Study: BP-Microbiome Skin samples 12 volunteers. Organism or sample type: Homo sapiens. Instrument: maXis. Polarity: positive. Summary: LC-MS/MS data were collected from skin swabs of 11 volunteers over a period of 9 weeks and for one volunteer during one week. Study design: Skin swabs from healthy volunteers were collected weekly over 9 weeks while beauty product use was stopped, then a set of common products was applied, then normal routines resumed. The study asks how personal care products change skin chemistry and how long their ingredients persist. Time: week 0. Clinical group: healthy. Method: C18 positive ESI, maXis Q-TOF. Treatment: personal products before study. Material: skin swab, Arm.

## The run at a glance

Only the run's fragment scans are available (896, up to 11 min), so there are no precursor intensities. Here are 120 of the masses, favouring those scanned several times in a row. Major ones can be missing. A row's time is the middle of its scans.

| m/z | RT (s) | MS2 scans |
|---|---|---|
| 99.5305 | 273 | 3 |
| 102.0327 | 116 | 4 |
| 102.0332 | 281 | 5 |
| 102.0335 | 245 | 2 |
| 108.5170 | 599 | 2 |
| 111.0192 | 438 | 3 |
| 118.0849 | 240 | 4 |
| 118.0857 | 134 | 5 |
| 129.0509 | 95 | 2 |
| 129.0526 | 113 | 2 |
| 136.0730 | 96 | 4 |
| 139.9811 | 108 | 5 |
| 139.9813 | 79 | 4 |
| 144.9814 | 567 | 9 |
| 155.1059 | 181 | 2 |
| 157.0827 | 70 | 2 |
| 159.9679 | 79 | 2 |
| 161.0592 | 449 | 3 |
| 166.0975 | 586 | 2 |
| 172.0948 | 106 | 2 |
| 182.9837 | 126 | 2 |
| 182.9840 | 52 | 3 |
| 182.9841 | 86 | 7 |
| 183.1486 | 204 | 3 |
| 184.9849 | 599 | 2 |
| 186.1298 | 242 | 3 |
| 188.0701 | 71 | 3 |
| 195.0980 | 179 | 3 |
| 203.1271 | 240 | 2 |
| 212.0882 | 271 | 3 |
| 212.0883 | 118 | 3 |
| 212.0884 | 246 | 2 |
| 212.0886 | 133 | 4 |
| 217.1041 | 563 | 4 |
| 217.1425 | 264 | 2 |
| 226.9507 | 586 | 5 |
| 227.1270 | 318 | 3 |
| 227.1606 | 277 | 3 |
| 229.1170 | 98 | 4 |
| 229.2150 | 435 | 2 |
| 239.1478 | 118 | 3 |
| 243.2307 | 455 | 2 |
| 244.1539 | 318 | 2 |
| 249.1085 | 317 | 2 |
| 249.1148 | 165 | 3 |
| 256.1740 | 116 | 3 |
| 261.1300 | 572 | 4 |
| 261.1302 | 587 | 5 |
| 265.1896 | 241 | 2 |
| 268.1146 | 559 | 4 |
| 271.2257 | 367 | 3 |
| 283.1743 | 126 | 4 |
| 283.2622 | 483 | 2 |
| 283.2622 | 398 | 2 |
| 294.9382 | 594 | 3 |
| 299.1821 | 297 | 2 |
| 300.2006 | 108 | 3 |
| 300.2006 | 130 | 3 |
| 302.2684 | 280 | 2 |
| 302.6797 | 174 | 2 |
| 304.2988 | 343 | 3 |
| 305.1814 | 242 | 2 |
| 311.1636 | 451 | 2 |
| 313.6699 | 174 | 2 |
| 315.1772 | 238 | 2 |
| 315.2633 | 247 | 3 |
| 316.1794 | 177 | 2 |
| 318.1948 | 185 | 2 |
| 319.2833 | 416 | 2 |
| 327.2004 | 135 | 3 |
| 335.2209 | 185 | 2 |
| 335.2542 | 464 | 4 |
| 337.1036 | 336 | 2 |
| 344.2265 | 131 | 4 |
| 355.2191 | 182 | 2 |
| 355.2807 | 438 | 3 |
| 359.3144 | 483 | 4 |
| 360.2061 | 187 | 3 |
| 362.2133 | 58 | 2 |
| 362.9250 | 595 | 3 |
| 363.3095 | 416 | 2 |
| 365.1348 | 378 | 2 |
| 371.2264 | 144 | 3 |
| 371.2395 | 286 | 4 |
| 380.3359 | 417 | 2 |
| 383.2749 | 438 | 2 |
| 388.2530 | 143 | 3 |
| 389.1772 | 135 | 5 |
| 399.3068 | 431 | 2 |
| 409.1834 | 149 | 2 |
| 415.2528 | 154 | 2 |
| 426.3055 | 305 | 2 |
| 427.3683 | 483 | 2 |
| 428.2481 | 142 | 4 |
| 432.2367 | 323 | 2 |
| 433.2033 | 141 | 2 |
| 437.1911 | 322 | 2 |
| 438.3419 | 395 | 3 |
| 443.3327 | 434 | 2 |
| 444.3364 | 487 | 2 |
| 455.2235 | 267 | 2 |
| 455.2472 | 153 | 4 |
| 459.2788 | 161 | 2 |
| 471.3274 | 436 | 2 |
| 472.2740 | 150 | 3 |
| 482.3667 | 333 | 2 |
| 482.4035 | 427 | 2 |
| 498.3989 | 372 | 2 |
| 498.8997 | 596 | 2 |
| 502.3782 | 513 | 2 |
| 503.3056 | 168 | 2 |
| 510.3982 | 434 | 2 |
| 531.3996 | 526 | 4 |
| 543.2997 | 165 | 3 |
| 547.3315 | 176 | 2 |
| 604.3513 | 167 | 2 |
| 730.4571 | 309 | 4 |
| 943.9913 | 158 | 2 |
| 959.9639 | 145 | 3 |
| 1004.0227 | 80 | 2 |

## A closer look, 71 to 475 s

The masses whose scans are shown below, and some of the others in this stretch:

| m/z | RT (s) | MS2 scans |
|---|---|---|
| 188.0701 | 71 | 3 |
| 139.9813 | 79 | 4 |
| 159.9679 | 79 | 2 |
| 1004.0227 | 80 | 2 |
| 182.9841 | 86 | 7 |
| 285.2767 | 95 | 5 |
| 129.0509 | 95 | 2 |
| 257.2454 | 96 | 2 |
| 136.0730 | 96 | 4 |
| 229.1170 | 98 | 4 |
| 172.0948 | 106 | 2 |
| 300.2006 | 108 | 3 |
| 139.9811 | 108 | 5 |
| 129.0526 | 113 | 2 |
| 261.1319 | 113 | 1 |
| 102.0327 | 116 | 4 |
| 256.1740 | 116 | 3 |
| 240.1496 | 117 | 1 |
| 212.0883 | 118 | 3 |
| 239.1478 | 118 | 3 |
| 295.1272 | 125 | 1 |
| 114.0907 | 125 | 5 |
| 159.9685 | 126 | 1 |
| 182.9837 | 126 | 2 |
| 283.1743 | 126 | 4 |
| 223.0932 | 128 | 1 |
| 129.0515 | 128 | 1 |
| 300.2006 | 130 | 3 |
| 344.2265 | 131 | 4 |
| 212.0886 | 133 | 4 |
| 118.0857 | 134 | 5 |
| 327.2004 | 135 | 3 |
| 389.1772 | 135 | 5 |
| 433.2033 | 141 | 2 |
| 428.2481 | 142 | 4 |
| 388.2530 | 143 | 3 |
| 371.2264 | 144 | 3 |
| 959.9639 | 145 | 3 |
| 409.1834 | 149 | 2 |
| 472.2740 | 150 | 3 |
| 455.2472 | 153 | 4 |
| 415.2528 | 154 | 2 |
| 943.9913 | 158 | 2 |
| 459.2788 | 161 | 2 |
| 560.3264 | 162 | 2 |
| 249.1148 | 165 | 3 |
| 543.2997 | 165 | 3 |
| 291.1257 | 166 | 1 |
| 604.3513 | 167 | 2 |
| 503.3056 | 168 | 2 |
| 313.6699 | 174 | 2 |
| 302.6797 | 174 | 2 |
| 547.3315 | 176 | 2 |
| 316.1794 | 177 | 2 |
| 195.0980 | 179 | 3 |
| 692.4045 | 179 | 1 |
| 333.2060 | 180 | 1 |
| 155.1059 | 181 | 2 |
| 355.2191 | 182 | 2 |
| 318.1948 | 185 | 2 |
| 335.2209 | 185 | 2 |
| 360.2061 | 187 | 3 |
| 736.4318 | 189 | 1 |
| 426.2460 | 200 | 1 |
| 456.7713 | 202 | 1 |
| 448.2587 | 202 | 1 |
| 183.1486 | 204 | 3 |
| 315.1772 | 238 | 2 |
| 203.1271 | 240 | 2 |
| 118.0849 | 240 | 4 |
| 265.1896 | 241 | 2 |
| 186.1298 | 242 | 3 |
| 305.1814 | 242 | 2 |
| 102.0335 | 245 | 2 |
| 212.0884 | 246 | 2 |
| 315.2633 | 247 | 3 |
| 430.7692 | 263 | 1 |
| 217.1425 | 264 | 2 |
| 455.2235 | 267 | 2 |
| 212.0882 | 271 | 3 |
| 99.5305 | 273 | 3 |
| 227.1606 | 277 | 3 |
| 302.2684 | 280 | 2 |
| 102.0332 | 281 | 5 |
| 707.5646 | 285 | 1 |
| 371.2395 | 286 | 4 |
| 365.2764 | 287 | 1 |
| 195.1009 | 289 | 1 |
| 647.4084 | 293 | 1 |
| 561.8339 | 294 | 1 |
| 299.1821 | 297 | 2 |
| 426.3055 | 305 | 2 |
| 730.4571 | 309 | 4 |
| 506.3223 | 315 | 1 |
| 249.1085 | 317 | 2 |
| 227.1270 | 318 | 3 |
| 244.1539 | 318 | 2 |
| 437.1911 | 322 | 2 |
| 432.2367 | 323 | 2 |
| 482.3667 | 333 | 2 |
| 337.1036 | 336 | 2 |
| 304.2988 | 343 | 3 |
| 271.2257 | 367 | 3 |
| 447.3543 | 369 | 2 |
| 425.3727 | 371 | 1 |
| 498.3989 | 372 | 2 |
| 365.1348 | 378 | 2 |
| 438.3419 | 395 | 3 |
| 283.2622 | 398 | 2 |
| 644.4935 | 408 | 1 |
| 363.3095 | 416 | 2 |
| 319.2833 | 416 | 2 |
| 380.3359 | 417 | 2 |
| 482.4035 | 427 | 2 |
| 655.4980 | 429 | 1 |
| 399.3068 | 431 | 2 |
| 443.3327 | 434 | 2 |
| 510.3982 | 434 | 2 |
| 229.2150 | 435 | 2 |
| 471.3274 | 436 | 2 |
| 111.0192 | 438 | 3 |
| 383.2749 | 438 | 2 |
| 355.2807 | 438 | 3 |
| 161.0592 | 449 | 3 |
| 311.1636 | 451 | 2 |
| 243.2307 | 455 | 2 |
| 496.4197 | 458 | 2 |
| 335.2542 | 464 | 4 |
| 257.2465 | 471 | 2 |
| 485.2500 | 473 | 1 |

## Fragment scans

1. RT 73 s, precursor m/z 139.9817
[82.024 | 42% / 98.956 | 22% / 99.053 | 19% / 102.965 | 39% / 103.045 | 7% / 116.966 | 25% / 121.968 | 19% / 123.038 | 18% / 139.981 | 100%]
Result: Likely inorganic or metal-containing ion. This scan alone may not settle the call. Estimated probability 0.73.

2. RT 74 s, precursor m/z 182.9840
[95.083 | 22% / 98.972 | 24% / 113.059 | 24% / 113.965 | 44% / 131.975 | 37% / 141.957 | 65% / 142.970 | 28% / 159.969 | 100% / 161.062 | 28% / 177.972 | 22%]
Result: Likely inorganic or metal-containing ion. This scan alone may not settle the call. Estimated probability 0.78.

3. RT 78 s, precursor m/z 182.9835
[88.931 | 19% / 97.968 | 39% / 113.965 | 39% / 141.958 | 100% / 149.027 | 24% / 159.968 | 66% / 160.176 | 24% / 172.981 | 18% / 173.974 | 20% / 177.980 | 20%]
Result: Likely inorganic or metal-containing ion. This scan alone may not settle the call. Estimated probability 0.70.

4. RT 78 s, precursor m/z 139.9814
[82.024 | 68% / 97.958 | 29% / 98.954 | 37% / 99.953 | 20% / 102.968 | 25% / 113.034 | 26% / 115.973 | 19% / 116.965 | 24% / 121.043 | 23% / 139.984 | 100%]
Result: Likely inorganic or metal-containing ion. This scan alone may not settle the call. Estimated probability 0.76.

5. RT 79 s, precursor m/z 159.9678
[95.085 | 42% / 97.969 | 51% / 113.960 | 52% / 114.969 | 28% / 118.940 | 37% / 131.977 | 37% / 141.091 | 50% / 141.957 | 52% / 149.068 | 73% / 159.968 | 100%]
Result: Likely inorganic or metal-containing ion. This scan alone may not settle the call. Estimated probability 0.66.

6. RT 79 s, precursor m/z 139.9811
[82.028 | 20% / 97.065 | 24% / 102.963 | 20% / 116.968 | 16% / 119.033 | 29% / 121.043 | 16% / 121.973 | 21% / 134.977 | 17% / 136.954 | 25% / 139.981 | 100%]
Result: Likely inorganic or metal-containing ion. This scan alone may not settle the call. Estimated probability 0.75.

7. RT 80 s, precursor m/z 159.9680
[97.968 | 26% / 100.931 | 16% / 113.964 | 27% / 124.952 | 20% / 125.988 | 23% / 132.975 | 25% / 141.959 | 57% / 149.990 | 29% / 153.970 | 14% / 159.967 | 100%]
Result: Likely inorganic or metal-containing ion. This scan alone may not settle the call. Estimated probability 0.71.

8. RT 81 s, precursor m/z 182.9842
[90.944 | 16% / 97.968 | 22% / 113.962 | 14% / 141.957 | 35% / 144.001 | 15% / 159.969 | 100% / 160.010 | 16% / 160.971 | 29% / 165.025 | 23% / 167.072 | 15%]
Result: Likely inorganic or metal-containing ion. This scan alone may not settle the call. Estimated probability 0.77.

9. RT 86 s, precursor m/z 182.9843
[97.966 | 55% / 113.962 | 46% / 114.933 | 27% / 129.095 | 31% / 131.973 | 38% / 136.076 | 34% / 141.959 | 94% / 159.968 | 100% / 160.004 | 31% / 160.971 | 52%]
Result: Likely inorganic or metal-containing ion. This scan alone may not settle the call. Estimated probability 0.78.

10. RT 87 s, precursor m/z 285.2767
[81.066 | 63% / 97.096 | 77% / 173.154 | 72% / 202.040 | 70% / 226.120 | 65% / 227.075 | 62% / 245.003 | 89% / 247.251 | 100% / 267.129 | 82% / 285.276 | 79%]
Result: Best ion formula, uncertain: C18H37O2+. This scan alone may not settle the call. Much of the strong signal is not assigned to this ion.

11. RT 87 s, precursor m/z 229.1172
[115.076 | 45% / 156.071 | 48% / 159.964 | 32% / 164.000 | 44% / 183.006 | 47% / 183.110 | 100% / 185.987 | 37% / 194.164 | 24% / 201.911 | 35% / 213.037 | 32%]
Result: Ion formula C10H17N2O4+; adduct and structure open. This scan alone may not settle the call. Much of the strong signal is not assigned to this ion.

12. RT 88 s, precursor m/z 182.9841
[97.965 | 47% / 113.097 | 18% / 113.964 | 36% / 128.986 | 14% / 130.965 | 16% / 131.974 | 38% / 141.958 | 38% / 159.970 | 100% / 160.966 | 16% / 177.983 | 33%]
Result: Likely inorganic or metal-containing ion. Estimated probability 0.80.

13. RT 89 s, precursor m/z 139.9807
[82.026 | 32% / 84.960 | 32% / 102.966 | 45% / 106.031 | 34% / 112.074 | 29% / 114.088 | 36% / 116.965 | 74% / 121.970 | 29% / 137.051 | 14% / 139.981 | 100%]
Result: Likely inorganic or metal-containing ion. This scan alone may not settle the call. Estimated probability 0.67.

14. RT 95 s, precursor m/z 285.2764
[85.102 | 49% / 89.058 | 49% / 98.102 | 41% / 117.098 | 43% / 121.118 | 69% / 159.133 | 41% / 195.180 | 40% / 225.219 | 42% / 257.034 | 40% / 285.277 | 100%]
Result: Best ion formula, uncertain: C18H37O2+. This scan alone may not settle the call. Much of the strong signal is not assigned to this ion.

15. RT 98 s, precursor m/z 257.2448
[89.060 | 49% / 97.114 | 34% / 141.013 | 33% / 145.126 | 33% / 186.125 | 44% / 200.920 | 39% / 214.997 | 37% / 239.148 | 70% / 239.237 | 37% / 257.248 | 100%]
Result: No annotation.

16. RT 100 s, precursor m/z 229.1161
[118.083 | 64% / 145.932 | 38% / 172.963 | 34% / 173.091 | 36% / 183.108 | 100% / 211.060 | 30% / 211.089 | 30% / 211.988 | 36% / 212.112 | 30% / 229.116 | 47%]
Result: Ion formula C10H17N2O4+; adduct and structure open. This scan alone may not settle the call. Much of the strong signal is not assigned to this ion.

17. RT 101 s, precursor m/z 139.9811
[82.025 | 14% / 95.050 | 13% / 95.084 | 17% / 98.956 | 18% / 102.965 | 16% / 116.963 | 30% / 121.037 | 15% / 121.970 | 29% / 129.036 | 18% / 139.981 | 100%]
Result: Likely inorganic or metal-containing ion. This scan alone may not settle the call. Estimated probability 0.73.

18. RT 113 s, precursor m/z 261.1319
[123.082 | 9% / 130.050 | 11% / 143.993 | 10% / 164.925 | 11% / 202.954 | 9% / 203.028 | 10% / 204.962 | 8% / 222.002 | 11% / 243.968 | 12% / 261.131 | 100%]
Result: Ion formula C10H22NaO6+; adduct and structure open. This ion alone may not settle the call.

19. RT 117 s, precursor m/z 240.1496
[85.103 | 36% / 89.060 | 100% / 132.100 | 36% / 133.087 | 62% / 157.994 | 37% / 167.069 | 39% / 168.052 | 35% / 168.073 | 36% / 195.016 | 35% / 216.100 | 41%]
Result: Low-mass fragments fit 89.060 C4H9O2+. Commonly read as 89.060 (polyethylene glycol unit), though other structures fit.

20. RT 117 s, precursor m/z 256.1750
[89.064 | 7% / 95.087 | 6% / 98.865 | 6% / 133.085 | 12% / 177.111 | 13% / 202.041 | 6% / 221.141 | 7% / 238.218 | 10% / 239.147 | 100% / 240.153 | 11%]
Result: Likely pentaethylene glycol, OCCOCCOCCOCCOCCO (C10H22O6, [M+NH4]+). This scan alone may not settle the call. Estimated probability 0.82.
Annotated peaks: m/z 239.147 C10H23O6+ (loss of NH3) | m/z 177.111 C8H17O4+ from *CCOCCOCCOCCO | m/z 133.085 C6H13O3+ from *CCOCCOCCO
Ranked candidates for C10H22O6 [M+NH4]+: pentaethylene glycol, OCCOCCOCCOCCOCCO (0.82) | something else (0.18)

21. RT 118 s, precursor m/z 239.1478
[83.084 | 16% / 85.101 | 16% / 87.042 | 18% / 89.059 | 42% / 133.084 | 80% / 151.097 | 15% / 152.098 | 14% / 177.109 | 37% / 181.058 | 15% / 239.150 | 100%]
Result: Comes out with scan 20, and the two masses fit one molecule, C10H22O6, as [M+NH4]+ there and [M+H]+ here. [M+H]+ of C10H22O6; a weak lead is pentaethylene glycol, OCCOCCOCCOCCOCCO or something close to it.

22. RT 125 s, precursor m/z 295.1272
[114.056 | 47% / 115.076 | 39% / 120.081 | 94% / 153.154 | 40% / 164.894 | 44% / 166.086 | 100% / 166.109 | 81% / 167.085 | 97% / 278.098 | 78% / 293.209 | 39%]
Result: Precursor loses NH3 to 278.098. Low-mass fragments fit 120.081 C8H10N+. Commonly read as 120.081 (phenylalanine immonium), though other structures fit.

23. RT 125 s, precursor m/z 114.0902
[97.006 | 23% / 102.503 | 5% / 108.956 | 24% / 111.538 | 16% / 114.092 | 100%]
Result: Ion formula C6H12NO+; adduct and structure open. This scan alone may not settle the call.

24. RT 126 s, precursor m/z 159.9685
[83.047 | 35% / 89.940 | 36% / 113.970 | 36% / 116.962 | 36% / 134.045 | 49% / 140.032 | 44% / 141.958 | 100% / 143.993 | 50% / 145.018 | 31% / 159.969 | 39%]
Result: Precursor loses H2O to 141.958, HNCO to 116.962.

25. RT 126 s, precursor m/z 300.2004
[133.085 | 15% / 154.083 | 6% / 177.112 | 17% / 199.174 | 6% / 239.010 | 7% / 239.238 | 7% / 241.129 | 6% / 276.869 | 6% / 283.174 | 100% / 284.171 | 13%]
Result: Likely Hexaethylene glycol, OCCOCCOCCOCCOCCOCCO (C12H26O7, [M+NH4]+). This scan alone may not settle the call. Estimated probability 0.86.
Annotated peaks: m/z 284.171 C11H26NO7+ (loss of CH4) | m/z 283.174 C12H27O7+ (loss of NH3) | m/z 241.129 C9H21O7+ (loss of C3H9N) | m/z 133.085 C6H13O3+ from *CCOCCOCCO
Ranked candidates for C12H26O7 [M+NH4]+: Hexaethylene glycol, OCCOCCOCCOCCOCCOCCO (0.86) | something else (0.14)

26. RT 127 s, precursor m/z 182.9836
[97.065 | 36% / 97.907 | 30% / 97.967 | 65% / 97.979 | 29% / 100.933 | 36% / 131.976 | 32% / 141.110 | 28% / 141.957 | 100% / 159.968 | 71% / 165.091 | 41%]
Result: Likely inorganic or metal-containing ion. This scan alone may not settle the call. Estimated probability 0.74.

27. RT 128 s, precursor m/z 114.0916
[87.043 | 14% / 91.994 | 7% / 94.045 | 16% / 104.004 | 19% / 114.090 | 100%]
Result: Best ion formula, uncertain: C6H12NO+.

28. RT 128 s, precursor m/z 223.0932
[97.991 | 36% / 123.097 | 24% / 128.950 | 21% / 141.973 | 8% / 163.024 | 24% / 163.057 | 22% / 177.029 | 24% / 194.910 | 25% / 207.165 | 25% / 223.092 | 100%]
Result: Best ion formula, uncertain: C10H16NaO4+. This ion alone may not settle the call. Much of the strong signal is not assigned to this ion.

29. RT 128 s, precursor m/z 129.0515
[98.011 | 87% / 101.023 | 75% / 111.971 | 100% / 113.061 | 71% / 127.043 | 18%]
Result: Unknown.

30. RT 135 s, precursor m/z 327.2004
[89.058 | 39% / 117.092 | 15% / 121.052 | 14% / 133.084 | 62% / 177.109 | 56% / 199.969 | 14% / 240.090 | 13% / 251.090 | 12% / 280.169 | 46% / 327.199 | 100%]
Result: Low-mass fragments fit 117.092 C6H13O2+, 89.058 C4H9O2+. Commonly read as 89.058 (polyethylene glycol unit), though other structures fit.

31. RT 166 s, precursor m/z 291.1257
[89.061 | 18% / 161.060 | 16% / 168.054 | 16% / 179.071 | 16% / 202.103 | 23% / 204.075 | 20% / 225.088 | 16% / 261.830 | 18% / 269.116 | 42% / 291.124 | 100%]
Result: Low-mass fragments fit 89.061 C4H9O2+. Commonly read as 89.061 (polyethylene glycol unit), though other structures fit.

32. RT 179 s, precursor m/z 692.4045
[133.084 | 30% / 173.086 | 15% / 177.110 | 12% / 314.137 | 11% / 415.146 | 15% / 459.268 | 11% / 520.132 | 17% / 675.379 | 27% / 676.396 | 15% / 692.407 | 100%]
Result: Best ion formula, uncertain: C30H62NO16+. This scan alone may not settle the call.

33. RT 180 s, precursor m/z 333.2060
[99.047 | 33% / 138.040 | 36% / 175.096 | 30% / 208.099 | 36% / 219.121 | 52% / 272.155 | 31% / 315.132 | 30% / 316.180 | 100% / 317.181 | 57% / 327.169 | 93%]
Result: Precursor loses NH3 to 316.180.

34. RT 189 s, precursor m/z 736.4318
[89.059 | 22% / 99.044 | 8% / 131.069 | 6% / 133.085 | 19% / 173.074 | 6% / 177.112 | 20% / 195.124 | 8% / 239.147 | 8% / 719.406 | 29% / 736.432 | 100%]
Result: Best ion formula, uncertain: C32H66NO17+. Estimated probability 0.56.
Annotated peaks: m/z 736.432 C32H66NO17+ precursor | m/z 719.406 C32H63O17+ (loss of NH3) | m/z 239.147 C10H23O6+ | m/z 195.124 C8H19O5+ | m/z 177.112 C8H17O4+ | m/z 133.085 C6H13O3+ | m/z 131.069 C6H11O3+ | m/z 99.044 C5H7O2+ | m/z 89.059 C4H9O2+

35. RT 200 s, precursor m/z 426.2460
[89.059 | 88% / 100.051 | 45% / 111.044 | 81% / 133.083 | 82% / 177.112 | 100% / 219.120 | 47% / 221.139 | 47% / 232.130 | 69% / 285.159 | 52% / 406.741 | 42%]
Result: Low-mass fragments fit 89.059 C4H9O2+. Commonly read as 89.059 (polyethylene glycol unit), though other structures fit.

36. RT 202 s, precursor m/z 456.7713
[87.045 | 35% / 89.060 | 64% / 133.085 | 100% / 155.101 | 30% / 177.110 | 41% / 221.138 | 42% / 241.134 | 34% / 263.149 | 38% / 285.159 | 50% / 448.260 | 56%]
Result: Low-mass fragments fit 89.060 C4H9O2+, 87.045 C4H7O2+. Commonly read as 89.060 (polyethylene glycol unit), though other structures fit.

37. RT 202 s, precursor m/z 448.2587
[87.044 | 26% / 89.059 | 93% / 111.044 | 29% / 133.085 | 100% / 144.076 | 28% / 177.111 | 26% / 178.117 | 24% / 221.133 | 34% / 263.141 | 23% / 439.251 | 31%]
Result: Low-mass fragments fit 89.059 C4H9O2+, 87.044 C4H7O2+. Commonly read as 89.059 (polyethylene glycol unit), though other structures fit.

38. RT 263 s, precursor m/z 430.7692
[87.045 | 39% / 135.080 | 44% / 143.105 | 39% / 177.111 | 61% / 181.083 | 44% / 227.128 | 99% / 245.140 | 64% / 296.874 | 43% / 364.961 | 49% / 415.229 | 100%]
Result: Low-mass fragments fit 87.045 C4H7O2+.

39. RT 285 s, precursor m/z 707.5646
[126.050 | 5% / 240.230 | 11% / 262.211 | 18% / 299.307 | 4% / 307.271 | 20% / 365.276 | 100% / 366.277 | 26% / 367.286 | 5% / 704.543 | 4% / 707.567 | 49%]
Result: Ion formula C38H76N4NaO6+; adduct and structure open. Estimated probability 0.98.
Annotated peaks: m/z 262.211 C12H28N3O3+

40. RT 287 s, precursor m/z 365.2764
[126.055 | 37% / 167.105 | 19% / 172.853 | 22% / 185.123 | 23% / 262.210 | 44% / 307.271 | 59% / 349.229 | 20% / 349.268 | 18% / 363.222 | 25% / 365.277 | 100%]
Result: [M+Na]+ of C19H38N2O3; a weak lead is Lauramidopropyl betaine, CCCCCCCCCCCC(=O)NCCC[N+](C)(C)CC(=O)[O-] or something close to it.

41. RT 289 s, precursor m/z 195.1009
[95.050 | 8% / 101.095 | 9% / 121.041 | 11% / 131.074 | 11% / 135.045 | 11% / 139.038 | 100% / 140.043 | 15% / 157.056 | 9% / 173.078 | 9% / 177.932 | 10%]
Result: Ion C11H15O3+, likely [M+H]+ of C11H14O3; structure open. Estimated probability 0.90. Class: Benzene and substituted derivatives.
Annotated peaks: m/z 139.038 C7H7O3+ (loss of C4H8) | m/z 135.045 C8H7O2+ (loss of C3H8O) | m/z 95.050 C6H7O+
Ranked candidates for C11H14O3 [M+H]+: Butyl paraben, CCCCOC(=O)c1ccc(O)cc1 (0.39) | Isobutyl 4-hydroxybenzoate, CC(C)COC(=O)c1ccc(O)cc1 (0.07) | Ethyl 4-ethoxybenzoate, CCOC(=O)c1ccc(OCC)cc1 (0.04) | Butyl salicylate, CCCCOC(=O)c1ccccc1O (0.03) | something else (0.47)

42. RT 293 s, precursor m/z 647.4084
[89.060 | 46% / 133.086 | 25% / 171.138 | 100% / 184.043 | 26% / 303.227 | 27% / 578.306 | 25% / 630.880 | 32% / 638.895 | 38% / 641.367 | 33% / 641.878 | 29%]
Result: Low-mass fragments fit 89.060 C4H9O2+. Commonly read as 89.060 (polyethylene glycol unit), though other structures fit.

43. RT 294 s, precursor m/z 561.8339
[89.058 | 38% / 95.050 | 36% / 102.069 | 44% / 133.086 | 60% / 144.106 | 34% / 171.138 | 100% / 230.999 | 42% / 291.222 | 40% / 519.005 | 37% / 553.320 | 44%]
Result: Low-mass fragments fit 95.050 C6H7O+, 89.058 C4H9O2+. Commonly read as 89.058 (polyethylene glycol unit), though other structures fit.

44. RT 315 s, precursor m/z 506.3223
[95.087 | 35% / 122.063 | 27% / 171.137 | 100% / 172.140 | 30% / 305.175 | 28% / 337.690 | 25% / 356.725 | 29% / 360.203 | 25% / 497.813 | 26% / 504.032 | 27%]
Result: No annotation.

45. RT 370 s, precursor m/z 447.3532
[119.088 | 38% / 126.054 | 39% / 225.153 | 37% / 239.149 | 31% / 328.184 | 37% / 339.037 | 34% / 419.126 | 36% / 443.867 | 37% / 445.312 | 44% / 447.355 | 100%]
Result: Best ion formula, uncertain: C25H48N2NaO3+. This ion alone may not settle the call. Much of the strong signal is not assigned to this ion.

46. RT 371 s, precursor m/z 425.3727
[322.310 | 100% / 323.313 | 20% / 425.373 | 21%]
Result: [M+H]+ of C25H48N2O3; a weak lead is CCCCCCCCC=CCCCCCCCC(=O)NCCC[N+](C)(C)CC(=O)[O-] or something close to it. Estimated probability 0.69.
Annotated peaks: m/z 425.373 C25H49N2O3+ precursor | m/z 322.310 C21H40NO+

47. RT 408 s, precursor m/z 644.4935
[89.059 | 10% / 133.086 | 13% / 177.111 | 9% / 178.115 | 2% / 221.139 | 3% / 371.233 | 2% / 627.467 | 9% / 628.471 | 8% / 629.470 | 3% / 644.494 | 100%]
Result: Ion C32H70NO11+, likely [M+NH4]+ of C32H66O11; structure open. Estimated probability 0.93.
Annotated peaks: m/z 644.494 C32H70NO11+ precursor | m/z 627.467 C32H67O11+ (loss of NH3) | m/z 221.139 C10H21O5+ | m/z 177.111 C8H17O4+ | m/z 133.086 C6H13O3+ | m/z 89.059 C4H9O2+
Ranked candidates for C32H66O11 [M+NH4]+: CCCCCCCCCCCCOCCOCCOCCOCCOCCOCCOCCOCCOCCOCCO (0.51) | something else (0.49)

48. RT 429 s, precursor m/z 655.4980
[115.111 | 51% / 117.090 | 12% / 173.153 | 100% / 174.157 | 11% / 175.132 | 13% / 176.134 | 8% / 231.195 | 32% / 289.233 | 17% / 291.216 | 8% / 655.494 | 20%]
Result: Ion C34H71O11+, likely [M+H]+ of C34H70O11; structure open. Estimated probability 0.93.
Annotated peaks: m/z 655.494 C34H71O11+ precursor | m/z 291.216 C15H31O5+ | m/z 231.195 C13H27O3+ | m/z 175.132 C9H19O3+ | m/z 173.153 C10H21O2+ | m/z 117.090 C6H13O2+ | m/z 115.111 C7H15O+
Ranked candidates for C34H70O11 [M+H]+: CCCCOC(C)COC(C)COC(C)COC(C)COC(C)COC(C)COC(C)COC(C)COC(C)COC(C)CO (0.23) | CCCCOCC(C)OCC(C)OCC(C)OCC(C)OCC(C)OCC(C)OCC(C)OCC(C)OCC(C)OCC(C)O (in silico) (0.08) | something else (0.69)

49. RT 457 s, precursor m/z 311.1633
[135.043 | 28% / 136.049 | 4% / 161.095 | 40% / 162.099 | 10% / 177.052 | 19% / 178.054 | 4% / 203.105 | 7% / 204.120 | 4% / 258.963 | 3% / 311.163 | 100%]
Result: C20H22O3, seen as [M+H]+; assigned to Avobenzone, COc1ccc(C(=O)CC(=O)c2ccc(C(C)(C)C)cc2)cc1. Estimated probability 0.92. Class: Linear 1,3-diarylpropanoids.
Annotated peaks: m/z 311.163 C20H23O3+ precursor | m/z 203.105 C13H15O2+ from *C(=O)CC(=O)c1ccc(C(C)(C)C)cc1 | m/z 161.095 C11H13O+ from *C(=O)c1ccc(C(C)(C)C)cc1 | m/z 135.043 C8H7O2+ methylenedioxybenzyl or methoxybenzoyl
Ranked candidates for C20H22O3 [M+H]+: Avobenzone, COc1ccc(C(=O)CC(=O)c2ccc(C(C)(C)C)cc2)cc1 (0.92) | something else (0.08)

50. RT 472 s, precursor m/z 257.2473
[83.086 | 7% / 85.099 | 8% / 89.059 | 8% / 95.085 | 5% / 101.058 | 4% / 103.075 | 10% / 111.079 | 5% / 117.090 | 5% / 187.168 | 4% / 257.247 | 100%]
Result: Ion formula C16H33O2+; adduct and structure open. Estimated probability 1.00.
Annotated peaks: m/z 257.247 C16H33O2+ precursor | m/z 187.168 C11H23O2+ (loss of C5H10) | m/z 117.090 C6H13O2+ | m/z 103.075 C5H11O2+ | m/z 95.085 C7H11+ | m/z 83.086 C6H11+
Ranked candidates for C16H32O2 [M+H]+: Methyl pentadecanoate, CCCCCCCCCCCCCCC(=O)OC (0.25) | Tetradecyl acetate, CCCCCCCCCCCCCCOC(C)=O (0.04) | something else (0.71)

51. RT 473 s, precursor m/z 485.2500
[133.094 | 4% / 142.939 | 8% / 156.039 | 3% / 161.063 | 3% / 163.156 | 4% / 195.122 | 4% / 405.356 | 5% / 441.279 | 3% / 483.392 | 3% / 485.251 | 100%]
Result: Low-mass fragments fit 163.156 C6H19N4O+.

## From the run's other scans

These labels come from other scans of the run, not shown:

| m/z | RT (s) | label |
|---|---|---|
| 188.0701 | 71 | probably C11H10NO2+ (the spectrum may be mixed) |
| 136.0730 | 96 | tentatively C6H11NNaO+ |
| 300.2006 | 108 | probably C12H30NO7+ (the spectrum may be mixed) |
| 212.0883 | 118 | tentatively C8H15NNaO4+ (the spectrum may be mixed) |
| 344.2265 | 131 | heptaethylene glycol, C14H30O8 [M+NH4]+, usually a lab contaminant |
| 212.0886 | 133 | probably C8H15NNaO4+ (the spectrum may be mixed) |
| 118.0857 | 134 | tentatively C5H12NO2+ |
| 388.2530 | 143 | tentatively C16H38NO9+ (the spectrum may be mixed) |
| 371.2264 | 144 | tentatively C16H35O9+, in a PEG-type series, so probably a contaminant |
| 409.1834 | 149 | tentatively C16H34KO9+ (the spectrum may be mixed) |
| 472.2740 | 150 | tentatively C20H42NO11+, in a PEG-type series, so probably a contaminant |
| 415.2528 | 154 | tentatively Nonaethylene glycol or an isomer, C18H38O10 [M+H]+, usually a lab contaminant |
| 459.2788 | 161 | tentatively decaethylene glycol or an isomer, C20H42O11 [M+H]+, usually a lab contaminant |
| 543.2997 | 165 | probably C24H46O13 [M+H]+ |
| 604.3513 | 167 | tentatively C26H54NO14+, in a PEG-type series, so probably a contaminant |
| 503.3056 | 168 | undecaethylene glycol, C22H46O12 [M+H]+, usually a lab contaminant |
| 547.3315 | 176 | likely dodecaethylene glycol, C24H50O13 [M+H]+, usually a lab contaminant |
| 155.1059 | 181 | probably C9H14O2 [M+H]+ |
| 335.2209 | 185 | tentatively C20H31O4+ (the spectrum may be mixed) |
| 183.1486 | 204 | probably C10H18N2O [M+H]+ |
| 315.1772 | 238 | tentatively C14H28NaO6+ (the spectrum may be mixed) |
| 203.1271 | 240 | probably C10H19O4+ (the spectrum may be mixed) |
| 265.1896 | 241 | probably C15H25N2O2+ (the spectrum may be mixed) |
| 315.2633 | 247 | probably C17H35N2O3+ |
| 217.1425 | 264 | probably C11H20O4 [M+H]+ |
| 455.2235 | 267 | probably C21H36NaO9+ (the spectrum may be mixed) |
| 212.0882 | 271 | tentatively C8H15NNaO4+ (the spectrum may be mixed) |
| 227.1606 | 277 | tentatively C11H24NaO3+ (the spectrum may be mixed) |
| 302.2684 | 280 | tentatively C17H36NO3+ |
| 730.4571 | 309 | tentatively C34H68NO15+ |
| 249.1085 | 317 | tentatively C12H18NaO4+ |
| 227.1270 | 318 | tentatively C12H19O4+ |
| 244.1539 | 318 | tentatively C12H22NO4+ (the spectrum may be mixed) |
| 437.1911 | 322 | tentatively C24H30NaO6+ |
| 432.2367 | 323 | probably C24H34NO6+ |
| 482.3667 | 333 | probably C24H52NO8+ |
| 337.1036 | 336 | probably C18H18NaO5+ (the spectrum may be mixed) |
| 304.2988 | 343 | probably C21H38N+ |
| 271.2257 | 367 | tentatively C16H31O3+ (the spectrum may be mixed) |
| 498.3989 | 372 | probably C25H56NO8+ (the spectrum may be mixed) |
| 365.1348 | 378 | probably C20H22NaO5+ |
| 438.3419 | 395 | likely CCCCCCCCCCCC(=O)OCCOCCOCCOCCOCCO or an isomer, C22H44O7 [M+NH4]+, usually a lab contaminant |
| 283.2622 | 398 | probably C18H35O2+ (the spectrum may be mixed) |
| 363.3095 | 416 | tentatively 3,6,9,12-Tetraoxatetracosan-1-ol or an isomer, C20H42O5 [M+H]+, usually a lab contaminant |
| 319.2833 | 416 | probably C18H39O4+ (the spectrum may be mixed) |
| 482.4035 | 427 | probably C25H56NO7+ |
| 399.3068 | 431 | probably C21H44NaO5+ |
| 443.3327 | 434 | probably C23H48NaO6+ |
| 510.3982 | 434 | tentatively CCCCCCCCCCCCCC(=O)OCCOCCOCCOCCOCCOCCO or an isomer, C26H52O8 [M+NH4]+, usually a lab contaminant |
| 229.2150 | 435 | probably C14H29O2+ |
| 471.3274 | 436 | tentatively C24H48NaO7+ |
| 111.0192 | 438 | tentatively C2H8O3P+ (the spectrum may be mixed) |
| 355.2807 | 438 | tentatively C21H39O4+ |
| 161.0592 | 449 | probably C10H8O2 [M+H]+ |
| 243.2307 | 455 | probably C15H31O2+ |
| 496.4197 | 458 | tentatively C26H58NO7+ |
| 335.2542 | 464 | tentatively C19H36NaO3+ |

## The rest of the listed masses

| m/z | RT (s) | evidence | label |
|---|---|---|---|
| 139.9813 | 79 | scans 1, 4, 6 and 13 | probably an inorganic or metal-containing ion |
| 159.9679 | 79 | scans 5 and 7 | probably an inorganic or metal-containing ion |
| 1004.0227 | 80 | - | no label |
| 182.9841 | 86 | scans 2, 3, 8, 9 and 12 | probably an inorganic or metal-containing ion |
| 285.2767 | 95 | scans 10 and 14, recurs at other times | tentatively C18H37O2+ (the spectrum may be mixed) (perhaps background, or a peak's tail) |
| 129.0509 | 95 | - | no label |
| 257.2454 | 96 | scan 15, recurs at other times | no label (perhaps background, or a peak's tail) |
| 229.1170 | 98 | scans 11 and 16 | probably C10H17N2O4+ (the spectrum may be mixed) |
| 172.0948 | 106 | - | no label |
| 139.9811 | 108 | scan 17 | probably an inorganic or metal-containing ion |
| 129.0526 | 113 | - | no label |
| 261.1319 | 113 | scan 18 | probably C10H22NaO6+ |
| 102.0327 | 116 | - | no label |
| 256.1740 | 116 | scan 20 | likely pentaethylene glycol, C10H22O6 [M+NH4]+, usually a lab contaminant |
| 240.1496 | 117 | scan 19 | no label |
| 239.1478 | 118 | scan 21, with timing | probably [M+H]+ of the molecule that gives 256.1740 (likely pentaethylene glycol), usually a lab contaminant |
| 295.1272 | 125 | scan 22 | no label |
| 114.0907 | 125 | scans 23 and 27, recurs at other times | probably C6H12NO+ (perhaps background, or a peak's tail) |
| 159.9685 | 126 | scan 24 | no label |
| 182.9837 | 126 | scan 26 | probably an inorganic or metal-containing ion |
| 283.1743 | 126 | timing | probably [M+H]+ of the molecule that gives 300.2006 (likely Hexaethylene glycol), usually a lab contaminant |
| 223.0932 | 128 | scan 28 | tentatively C10H16NaO4+ (the spectrum may be mixed) |
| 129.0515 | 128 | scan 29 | no label |
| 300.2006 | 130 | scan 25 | likely Hexaethylene glycol, C12H26O7 [M+NH4]+, usually a lab contaminant |
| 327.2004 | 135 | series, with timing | probably [M+H]+ of the molecule that gives 344.2265 (heptaethylene glycol), usually a lab contaminant |
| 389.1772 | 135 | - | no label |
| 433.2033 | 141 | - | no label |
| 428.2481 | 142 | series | probably a PEG-type polymer or detergent, in a series with steps of C2H4O |
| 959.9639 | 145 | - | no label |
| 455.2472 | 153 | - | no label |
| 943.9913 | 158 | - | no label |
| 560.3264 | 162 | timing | probably [M+NH4]+ of the molecule that gives 543.2997 (C24H46O13) |
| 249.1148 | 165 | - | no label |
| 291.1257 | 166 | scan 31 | no label |
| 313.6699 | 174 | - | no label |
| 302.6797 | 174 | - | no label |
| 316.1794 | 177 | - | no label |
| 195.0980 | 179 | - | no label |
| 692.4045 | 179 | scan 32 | tentatively C30H62NO16+, in a PEG-type series, so probably a contaminant |
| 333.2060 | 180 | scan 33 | no label |
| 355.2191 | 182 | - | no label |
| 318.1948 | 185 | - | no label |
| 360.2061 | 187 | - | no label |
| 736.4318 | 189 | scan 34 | tentatively C32H66NO17+, in a PEG-type series, so probably a contaminant |
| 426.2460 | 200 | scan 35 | no label |
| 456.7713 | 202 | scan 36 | no label |
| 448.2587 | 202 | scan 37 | no label |
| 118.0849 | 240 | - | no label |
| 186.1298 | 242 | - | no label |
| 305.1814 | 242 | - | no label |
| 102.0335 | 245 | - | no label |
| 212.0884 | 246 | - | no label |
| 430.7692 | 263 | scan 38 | no label |
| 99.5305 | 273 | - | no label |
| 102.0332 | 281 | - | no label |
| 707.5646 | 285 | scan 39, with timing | probably [2M+Na]+ of the molecule that gives 365.2764 (tentatively Lauramidopropyl betaine or an isomer), usually a lab contaminant |
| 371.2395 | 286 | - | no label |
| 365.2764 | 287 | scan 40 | tentatively Lauramidopropyl betaine or an isomer, C19H38N2O3 [M+Na]+, usually a lab contaminant |
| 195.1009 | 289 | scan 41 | probably C11H14O3 [M+H]+ |
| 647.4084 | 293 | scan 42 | no label |
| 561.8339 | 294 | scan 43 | no label |
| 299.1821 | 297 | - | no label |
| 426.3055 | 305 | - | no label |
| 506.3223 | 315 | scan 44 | no label |
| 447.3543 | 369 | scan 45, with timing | probably [M+Na]+ of the molecule that gives 425.3727 (C25H48N2O3), usually a lab contaminant |
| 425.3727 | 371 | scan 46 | tentatively CCCCCCCCC=CCCCCCCCC(=O)NCCC[N+](C)(C)CC(=O)[O-] or an isomer, C25H48N2O3 [M+H]+, usually a lab contaminant |
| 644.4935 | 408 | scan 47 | probably C32H66O11 [M+NH4]+ |
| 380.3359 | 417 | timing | probably [M+NH4]+ of the molecule that gives 363.3095 (tentatively 3,6,9,12-Tetraoxatetracosan-1-ol or an isomer), usually a lab contaminant |
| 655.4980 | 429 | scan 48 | probably C34H70O11 [M+H]+ |
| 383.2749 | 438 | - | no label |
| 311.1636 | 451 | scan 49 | Avobenzone, C20H22O3 [M+H]+ |
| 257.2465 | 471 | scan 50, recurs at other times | C16H33O2+ (perhaps background, or a peak's tail) |
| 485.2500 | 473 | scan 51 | no label |

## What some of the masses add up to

- At 116 s, 2 masses probably come from one molecule, likely pentaethylene glycol (C10H22O6), usually a lab contaminant: 256.1740 [M+NH4]+ and 239.1478 [M+H]+.
- At 130 s, 2 masses probably come from one molecule, likely Hexaethylene glycol (C12H26O7), usually a lab contaminant: 300.2006 [M+NH4]+ and 283.1743 [M+H]+.
- At 131 s, 2 masses probably come from one molecule, heptaethylene glycol (C14H30O8), usually a lab contaminant: 344.2265 [M+NH4]+ and 327.2004 [M+H]+.
- At 165 s, 2 masses probably come from one molecule, C24H46O13: 543.2997 [M+H]+ and 560.3264 [M+NH4]+.
- At 287 s, 2 masses probably come from one molecule, tentatively Lauramidopropyl betaine or an isomer (C19H38N2O3), usually a lab contaminant: 365.2764 [M+Na]+ and 707.5646 [2M+Na]+.
- At 371 s, 2 masses probably come from one molecule, tentatively CCCCCCCCC=CCCCCCCCC(=O)NCCC[N+](C)(C)CC(=O)[O-] or an isomer (C25H48N2O3), usually a lab contaminant: 425.3727 [M+H]+ and 447.3543 [M+Na]+.
- At 416 s, 2 masses probably come from one molecule, tentatively 3,6,9,12-Tetraoxatetracosan-1-ol or an isomer (C20H42O5), usually a lab contaminant: 363.3095 [M+H]+ and 380.3359 [M+NH4]+.